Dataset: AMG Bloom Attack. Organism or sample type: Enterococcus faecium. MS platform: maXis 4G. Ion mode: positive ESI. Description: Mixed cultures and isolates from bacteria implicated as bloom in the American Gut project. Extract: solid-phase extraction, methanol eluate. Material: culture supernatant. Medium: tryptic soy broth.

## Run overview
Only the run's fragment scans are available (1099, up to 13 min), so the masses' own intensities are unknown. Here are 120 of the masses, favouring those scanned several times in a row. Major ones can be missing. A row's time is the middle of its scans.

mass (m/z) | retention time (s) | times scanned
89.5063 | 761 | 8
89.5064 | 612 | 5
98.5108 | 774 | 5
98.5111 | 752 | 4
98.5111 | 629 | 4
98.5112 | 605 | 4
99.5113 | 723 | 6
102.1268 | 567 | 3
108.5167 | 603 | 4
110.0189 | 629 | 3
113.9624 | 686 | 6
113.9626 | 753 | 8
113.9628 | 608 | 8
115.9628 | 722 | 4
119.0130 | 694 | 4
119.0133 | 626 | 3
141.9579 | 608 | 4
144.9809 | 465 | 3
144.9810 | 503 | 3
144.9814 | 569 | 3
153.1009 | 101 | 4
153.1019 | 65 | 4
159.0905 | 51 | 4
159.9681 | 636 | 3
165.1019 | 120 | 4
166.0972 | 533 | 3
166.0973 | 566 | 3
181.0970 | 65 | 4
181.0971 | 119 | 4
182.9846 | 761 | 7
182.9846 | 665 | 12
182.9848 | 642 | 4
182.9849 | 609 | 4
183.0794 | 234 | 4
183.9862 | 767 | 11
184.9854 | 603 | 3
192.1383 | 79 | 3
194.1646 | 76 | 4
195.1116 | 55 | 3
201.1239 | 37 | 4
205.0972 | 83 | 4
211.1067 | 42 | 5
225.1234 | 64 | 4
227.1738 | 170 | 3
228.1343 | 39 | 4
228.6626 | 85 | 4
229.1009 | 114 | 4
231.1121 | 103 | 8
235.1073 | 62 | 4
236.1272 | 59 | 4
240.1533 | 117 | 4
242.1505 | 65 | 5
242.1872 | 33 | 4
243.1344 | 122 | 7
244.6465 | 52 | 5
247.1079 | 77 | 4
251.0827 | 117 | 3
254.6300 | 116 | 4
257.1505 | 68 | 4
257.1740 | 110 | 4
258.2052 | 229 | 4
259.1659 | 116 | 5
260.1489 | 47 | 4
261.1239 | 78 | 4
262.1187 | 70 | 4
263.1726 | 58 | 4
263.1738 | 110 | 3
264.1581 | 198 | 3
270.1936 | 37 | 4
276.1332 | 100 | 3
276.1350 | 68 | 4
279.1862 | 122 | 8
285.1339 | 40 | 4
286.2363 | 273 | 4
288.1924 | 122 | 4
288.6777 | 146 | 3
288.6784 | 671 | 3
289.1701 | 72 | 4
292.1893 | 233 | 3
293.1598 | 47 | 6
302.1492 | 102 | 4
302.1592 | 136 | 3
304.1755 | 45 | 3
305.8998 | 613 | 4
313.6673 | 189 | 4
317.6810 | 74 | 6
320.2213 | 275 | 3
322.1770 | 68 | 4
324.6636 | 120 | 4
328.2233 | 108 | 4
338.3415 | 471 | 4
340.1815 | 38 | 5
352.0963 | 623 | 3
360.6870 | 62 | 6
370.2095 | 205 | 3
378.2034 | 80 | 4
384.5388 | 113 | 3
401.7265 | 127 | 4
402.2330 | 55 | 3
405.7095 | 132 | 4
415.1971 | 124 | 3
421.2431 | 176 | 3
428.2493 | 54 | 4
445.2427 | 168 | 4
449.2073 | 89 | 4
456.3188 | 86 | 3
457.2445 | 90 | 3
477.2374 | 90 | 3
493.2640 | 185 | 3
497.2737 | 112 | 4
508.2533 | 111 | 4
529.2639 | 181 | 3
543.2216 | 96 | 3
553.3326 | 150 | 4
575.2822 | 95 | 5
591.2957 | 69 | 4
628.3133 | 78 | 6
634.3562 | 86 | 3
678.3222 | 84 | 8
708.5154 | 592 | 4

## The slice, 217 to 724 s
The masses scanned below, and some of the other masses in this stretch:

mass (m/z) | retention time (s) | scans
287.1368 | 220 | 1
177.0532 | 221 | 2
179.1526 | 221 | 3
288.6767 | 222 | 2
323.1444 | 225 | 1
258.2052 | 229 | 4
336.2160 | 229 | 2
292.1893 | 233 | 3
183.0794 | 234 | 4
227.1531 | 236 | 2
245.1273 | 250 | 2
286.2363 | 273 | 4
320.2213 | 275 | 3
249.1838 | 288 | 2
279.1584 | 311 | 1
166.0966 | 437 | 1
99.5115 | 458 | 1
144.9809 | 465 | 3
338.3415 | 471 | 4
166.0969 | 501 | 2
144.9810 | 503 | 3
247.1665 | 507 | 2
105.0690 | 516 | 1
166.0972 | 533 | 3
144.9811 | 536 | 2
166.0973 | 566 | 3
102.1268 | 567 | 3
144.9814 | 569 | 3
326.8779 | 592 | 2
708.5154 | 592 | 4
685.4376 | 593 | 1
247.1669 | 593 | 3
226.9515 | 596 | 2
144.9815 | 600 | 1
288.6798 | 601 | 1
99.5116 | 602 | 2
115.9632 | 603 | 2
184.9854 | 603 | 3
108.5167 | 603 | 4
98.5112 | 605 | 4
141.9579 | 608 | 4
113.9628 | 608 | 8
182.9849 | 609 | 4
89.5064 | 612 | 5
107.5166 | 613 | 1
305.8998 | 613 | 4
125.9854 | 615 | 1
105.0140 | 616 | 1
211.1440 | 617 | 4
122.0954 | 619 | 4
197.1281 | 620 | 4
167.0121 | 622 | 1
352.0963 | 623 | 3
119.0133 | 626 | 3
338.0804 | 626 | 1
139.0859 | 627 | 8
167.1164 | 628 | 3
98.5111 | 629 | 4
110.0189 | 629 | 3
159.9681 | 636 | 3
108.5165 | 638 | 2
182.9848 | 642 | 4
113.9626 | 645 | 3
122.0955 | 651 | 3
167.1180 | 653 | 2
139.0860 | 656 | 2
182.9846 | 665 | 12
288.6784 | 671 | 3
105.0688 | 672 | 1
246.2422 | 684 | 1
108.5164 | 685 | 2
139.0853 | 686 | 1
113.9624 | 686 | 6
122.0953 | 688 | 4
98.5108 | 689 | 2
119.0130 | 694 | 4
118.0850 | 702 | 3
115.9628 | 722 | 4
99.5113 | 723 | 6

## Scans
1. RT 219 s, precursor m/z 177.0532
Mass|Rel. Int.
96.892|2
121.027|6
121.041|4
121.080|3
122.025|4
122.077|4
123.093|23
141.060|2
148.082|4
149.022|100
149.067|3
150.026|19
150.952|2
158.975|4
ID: [M+H-H2O]+ of C10H10O4; best candidate, uncertain: Monoethyl phthalate, CCOC(=O)c1ccccc1C(=O)O. Confidence 0.51.
Annotated peaks:
  149.022 C8H5O3+ loss of C2H4
  121.027 C7H5O2+ loss of C3H4O
Chance of each structure for C10H10O4 [M+H-H2O]+:
  0.51 Monoethyl phthalate, CCOC(=O)c1ccccc1C(=O)O
  0.49 not listed

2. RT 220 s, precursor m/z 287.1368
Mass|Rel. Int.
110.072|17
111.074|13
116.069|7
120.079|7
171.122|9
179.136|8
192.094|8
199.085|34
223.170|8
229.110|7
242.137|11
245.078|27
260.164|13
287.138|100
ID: Best ion formula, uncertain: C16H19N2O3+. A better scan would help confirm this.

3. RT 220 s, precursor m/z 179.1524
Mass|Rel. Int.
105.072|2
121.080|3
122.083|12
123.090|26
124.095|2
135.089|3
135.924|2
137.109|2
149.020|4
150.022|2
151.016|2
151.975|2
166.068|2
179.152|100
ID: Likely formula C11H18N2 ([M+H]+, ion C11H19N2+). Confidence 0.86. Likely class: Diazines. A better scan would help confirm this.
Annotated peaks:
  179.152 precursor
  123.090 C7H11N2+ loss of C4H8
Chance of each structure for C11H18N2 [M+H]+:
  0.09 Cc1cnc(C)c(CCC(C)C)n1
  0.04 2,5-Dimethyl-3-(2-methylbutyl)pyrazine, CCC(C)Cc1nc(C)cnc1C
  0.87 not listed

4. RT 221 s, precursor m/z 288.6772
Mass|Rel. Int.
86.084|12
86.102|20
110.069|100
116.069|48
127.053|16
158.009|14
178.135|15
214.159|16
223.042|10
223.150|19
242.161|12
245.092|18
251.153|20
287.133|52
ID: Not annotated.

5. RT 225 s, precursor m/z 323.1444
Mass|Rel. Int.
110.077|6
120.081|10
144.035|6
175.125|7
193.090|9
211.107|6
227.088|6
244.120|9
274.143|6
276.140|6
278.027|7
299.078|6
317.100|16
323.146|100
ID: Not annotated.

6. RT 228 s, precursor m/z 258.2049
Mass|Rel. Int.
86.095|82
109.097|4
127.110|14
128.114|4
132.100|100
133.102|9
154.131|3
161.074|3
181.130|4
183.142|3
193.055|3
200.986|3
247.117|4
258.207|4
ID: Likely formula C14H27NO3 ([M+H]+, ion C14H28NO3+). Confidence 0.92. Likely class: Carboxylic acids and derivatives. A better scan would help confirm this.
Annotated peaks:
  132.100 C6H14NO2+
  127.110 C8H15O+
  86.095 C5H12N+

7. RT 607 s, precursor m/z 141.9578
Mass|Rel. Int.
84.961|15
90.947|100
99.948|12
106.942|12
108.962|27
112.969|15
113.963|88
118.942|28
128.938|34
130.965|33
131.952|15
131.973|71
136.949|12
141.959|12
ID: Likely inorganic or metal-containing ion. Confidence 0.80.

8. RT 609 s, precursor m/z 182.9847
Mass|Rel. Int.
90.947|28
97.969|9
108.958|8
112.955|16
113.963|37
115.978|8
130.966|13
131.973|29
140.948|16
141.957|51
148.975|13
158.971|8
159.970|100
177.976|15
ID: Likely inorganic or metal-containing ion. Confidence 0.80.

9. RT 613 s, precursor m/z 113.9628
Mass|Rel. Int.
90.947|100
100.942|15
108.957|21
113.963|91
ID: Reads as iron adduct ion (FeC2H4NO+). A better scan would help confirm this. Confidence 0.92.

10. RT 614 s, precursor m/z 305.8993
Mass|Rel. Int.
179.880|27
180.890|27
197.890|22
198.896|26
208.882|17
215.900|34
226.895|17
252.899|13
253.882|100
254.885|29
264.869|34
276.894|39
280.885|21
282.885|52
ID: Likely inorganic or metal-containing ion. Confidence 0.80.

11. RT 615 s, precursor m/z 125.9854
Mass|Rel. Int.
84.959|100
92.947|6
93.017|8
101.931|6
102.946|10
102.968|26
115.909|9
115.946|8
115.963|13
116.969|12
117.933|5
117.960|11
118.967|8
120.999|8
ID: Likely inorganic or metal-containing ion. Confidence 0.80.

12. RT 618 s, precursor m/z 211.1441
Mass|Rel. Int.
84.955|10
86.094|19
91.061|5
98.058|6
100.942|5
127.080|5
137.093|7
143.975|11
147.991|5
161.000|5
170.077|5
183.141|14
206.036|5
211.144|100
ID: Best ion formula, uncertain: C11H19N2O2+.

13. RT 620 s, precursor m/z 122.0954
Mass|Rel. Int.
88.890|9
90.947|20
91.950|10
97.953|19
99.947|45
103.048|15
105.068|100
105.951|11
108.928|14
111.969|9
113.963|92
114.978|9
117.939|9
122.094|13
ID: Ion formula C8H12N+; adduct and structure open. Much of the strong signal is not assigned to this ion.

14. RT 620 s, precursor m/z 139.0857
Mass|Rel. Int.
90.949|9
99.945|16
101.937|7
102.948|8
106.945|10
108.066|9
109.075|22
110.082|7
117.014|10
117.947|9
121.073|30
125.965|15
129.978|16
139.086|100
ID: Best ion formula, uncertain: C7H11N2O+. A better scan would help confirm this.

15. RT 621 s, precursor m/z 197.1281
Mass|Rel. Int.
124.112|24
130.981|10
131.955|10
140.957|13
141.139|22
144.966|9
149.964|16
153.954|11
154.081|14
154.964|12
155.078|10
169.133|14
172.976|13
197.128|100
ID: Best ion formula, uncertain: C10H17N2O2+. A better scan would help confirm this.

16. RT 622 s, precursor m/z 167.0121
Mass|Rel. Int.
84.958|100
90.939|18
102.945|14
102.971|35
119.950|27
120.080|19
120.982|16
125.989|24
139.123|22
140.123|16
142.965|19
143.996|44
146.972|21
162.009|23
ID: Likely inorganic or metal-containing ion. A better scan would help confirm this. Confidence 0.78.

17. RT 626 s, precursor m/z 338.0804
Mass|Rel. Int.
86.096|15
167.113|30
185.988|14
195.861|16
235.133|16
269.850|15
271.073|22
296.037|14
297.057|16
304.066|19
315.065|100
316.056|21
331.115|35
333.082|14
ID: Small ions: 86.096 C5H12N+. Possible markers: 86.096 (leucine or isoleucine immonium).

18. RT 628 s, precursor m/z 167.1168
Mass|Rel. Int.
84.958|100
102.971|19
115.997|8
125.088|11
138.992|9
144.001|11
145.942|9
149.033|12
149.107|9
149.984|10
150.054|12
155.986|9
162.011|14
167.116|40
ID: Best ion formula, uncertain: C9H15N2O+. A better scan would help confirm this. Much of the strong signal is not assigned to this ion.

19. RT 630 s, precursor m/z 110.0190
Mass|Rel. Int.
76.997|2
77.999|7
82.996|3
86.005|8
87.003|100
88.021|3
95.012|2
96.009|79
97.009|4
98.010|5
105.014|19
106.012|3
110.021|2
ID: Likely inorganic or metal-containing ion. A better scan would help confirm this. Confidence 0.80.

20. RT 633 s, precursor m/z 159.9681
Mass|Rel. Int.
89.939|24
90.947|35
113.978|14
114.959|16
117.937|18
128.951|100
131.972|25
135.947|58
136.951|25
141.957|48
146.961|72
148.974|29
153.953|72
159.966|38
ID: Likely inorganic or metal-containing ion. A better scan would help confirm this. Confidence 0.78.

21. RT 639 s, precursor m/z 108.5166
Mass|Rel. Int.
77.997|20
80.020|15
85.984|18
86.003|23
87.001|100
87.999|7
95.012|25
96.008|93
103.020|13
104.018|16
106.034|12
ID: Unknown.

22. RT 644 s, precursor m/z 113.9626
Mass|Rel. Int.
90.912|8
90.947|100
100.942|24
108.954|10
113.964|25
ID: Reads as iron adduct ion (FeC2H4NO+). A better scan would help confirm this. Confidence 0.94.

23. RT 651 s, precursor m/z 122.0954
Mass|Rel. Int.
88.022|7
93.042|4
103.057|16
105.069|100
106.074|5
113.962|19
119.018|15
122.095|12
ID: Ion formula C8H12N+; adduct and structure open. Confidence 0.97. Likely class: Benzene and substituted derivatives. A better scan would help confirm this.
Annotated peaks:
  122.095 precursor
  105.069 C8H9+ loss of NH3

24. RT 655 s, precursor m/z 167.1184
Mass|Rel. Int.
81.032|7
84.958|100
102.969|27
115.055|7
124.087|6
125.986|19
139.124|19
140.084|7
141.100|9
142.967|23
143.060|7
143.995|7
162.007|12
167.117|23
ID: Best ion formula, uncertain: C9H15N2O+. A better scan would help confirm this. Much of the strong signal is not assigned to this ion.

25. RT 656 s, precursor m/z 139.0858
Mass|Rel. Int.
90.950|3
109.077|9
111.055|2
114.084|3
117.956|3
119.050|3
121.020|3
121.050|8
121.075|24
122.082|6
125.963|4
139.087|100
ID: Likely formula C7H10N2O ([M+H]+, ion C7H11N2O+). Confidence 0.70.
Annotated peaks:
  139.087 precursor
  121.075 C7H9N2+ loss of H2O
  111.055 C5H7N2O+ loss of C2H4
Chance of each structure for C7H10N2O [M+H]+:
  0.20 (5-ethenyl-1-methylimidazol-2-yl)methanol, C=Cc1cnc(CO)n1C
  0.06 1-hydroxy-4,6-dimethylpyridin-2-imine, Cc1cc(C)n(O)c(=N)c1
  0.06 (5-cyclopropyl-1H-imidazol-2-yl)methanol, OCc1ncc(C2CC2)[nH]1
  0.68 not listed

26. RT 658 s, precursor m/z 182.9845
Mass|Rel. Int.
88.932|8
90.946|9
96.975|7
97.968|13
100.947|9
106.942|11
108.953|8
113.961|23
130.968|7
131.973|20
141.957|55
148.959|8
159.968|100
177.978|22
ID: Likely inorganic or metal-containing ion. Confidence 0.80.

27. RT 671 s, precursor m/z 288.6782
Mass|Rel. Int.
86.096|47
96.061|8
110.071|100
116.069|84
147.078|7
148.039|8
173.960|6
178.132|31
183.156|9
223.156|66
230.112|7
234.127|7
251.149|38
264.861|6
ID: Small ions: 86.096 C5H12N+. Possible markers: 86.096 (leucine or isoleucine immonium).

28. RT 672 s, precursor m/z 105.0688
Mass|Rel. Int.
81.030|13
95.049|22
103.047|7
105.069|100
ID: Ion formula C8H9+; adduct and structure open. A better scan would help confirm this.

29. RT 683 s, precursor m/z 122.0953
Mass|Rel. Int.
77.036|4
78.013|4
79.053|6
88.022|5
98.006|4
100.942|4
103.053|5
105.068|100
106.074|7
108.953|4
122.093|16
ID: Ion formula C8H12N+; adduct and structure open. A better scan would help confirm this. Confidence 0.96.
Annotated peaks:
  105.068 C8H9+ loss of NH3
  79.053 C6H7+ loss of C2H5N
  77.036 C6H5+ loss of C2H7N

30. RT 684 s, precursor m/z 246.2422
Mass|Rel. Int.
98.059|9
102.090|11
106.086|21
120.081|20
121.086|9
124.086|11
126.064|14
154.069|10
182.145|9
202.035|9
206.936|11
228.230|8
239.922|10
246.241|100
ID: Best ion formula, uncertain: C14H32NO2+. A better scan would help confirm this.

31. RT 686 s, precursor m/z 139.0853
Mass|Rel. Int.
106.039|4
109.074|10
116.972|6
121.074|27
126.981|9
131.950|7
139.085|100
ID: Likely formula C7H10N2O ([M+H]+, ion C7H11N2O+). A better scan would help confirm this. Confidence 0.75.
Annotated peaks:
  139.085 precursor
  121.074 C7H9N2+ loss of H2O
  109.074 C6H9N2+ loss of CH2O

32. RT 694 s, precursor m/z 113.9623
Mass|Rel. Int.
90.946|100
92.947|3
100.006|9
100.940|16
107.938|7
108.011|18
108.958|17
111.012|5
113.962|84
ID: Reads as iron adduct ion (FeC2H4NO+). A better scan would help confirm this. Confidence 0.85.

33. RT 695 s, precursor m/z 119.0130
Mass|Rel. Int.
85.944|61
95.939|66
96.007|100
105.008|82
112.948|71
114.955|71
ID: Likely inorganic or metal-containing ion. A better scan would help confirm this. Confidence 0.72.

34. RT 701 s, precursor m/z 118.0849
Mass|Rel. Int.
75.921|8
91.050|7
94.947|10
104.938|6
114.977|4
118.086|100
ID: Likely inorganic or metal-containing ion. A better scan would help confirm this. Confidence 0.76.

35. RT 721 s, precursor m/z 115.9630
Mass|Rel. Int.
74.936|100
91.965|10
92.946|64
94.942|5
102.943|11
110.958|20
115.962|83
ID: Likely inorganic or metal-containing ion. Confidence 0.80.

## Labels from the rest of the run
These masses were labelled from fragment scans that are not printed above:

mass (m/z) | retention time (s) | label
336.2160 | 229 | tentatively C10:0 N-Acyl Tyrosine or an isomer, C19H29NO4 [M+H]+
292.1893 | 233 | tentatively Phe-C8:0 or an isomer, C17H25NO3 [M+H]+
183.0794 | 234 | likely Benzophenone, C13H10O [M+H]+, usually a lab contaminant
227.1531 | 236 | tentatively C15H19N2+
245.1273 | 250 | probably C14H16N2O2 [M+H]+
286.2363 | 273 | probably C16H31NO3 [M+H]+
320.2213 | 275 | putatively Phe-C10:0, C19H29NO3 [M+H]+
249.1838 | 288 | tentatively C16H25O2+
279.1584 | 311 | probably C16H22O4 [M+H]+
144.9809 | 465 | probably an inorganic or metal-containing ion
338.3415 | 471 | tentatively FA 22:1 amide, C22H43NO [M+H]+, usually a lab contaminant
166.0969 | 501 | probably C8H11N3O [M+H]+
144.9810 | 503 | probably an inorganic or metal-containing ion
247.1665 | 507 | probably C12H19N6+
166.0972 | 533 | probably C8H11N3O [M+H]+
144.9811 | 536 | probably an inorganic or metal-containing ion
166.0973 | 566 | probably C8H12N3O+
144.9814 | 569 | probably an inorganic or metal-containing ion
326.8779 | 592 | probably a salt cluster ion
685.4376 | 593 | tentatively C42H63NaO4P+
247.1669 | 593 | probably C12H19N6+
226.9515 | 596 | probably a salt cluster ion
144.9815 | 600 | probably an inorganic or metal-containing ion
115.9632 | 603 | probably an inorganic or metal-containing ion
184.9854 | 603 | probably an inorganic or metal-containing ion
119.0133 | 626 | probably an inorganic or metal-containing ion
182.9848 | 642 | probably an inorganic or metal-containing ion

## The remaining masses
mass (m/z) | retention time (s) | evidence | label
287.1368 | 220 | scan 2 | tentatively C16H19N2O3+
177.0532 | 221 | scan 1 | tentatively Monoethyl phthalate, C10H10O4 [M+H-H2O]+, usually a lab contaminant
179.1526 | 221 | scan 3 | probably C11H18N2 [M+H]+
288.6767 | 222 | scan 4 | unassigned
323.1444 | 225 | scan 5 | unassigned
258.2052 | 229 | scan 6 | probably C14H27NO3 [M+H]+
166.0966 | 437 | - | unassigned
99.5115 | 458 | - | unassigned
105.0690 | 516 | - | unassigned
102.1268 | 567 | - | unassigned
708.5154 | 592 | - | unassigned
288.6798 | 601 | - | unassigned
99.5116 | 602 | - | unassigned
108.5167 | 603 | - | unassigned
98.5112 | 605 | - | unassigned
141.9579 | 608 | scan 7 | probably an inorganic or metal-containing ion
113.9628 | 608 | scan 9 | probably an iron adduct ion
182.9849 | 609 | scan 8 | probably an inorganic or metal-containing ion
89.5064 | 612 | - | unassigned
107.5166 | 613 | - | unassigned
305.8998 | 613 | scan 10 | probably an inorganic or metal-containing ion
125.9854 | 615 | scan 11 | probably an inorganic or metal-containing ion
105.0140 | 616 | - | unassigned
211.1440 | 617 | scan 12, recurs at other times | tentatively C11H19N2O2+ (perhaps background, or a peak's tail)
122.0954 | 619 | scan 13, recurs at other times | probably C8H12N+ (the spectrum may be mixed) (perhaps background, or a peak's tail)
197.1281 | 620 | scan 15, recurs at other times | tentatively C10H17N2O2+ (perhaps background, or a peak's tail)
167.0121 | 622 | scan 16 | probably an inorganic or metal-containing ion
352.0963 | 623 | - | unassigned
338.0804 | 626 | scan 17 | unassigned
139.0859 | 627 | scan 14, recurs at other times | tentatively C7H11N2O+ (perhaps background, or a peak's tail)
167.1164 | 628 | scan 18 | tentatively C9H15N2O+ (the spectrum may be mixed)
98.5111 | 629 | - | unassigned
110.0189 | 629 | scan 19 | probably an inorganic or metal-containing ion
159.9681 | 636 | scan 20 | probably an inorganic or metal-containing ion
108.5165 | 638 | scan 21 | unassigned
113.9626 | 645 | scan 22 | probably an iron adduct ion
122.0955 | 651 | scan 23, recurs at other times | probably C8H12N+ (perhaps background, or a peak's tail)
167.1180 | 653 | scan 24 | tentatively C9H15N2O+ (the spectrum may be mixed)
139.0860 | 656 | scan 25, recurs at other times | probably C7H10N2O [M+H]+ (perhaps background, or a peak's tail)
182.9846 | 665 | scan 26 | probably an inorganic or metal-containing ion
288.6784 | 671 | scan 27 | unassigned
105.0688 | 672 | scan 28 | probably C8H9+
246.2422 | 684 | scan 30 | tentatively C14H32NO2+
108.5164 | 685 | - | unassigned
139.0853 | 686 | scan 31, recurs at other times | probably C7H10N2O [M+H]+ (perhaps background, or a peak's tail)
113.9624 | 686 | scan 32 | probably an iron adduct ion
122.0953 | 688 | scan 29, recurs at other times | probably C8H12N+ (perhaps background, or a peak's tail)
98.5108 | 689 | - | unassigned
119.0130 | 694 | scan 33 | probably an inorganic or metal-containing ion
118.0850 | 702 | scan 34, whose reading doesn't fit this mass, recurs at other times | unassigned (perhaps background, or a peak's tail)
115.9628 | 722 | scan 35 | probably an inorganic or metal-containing ion
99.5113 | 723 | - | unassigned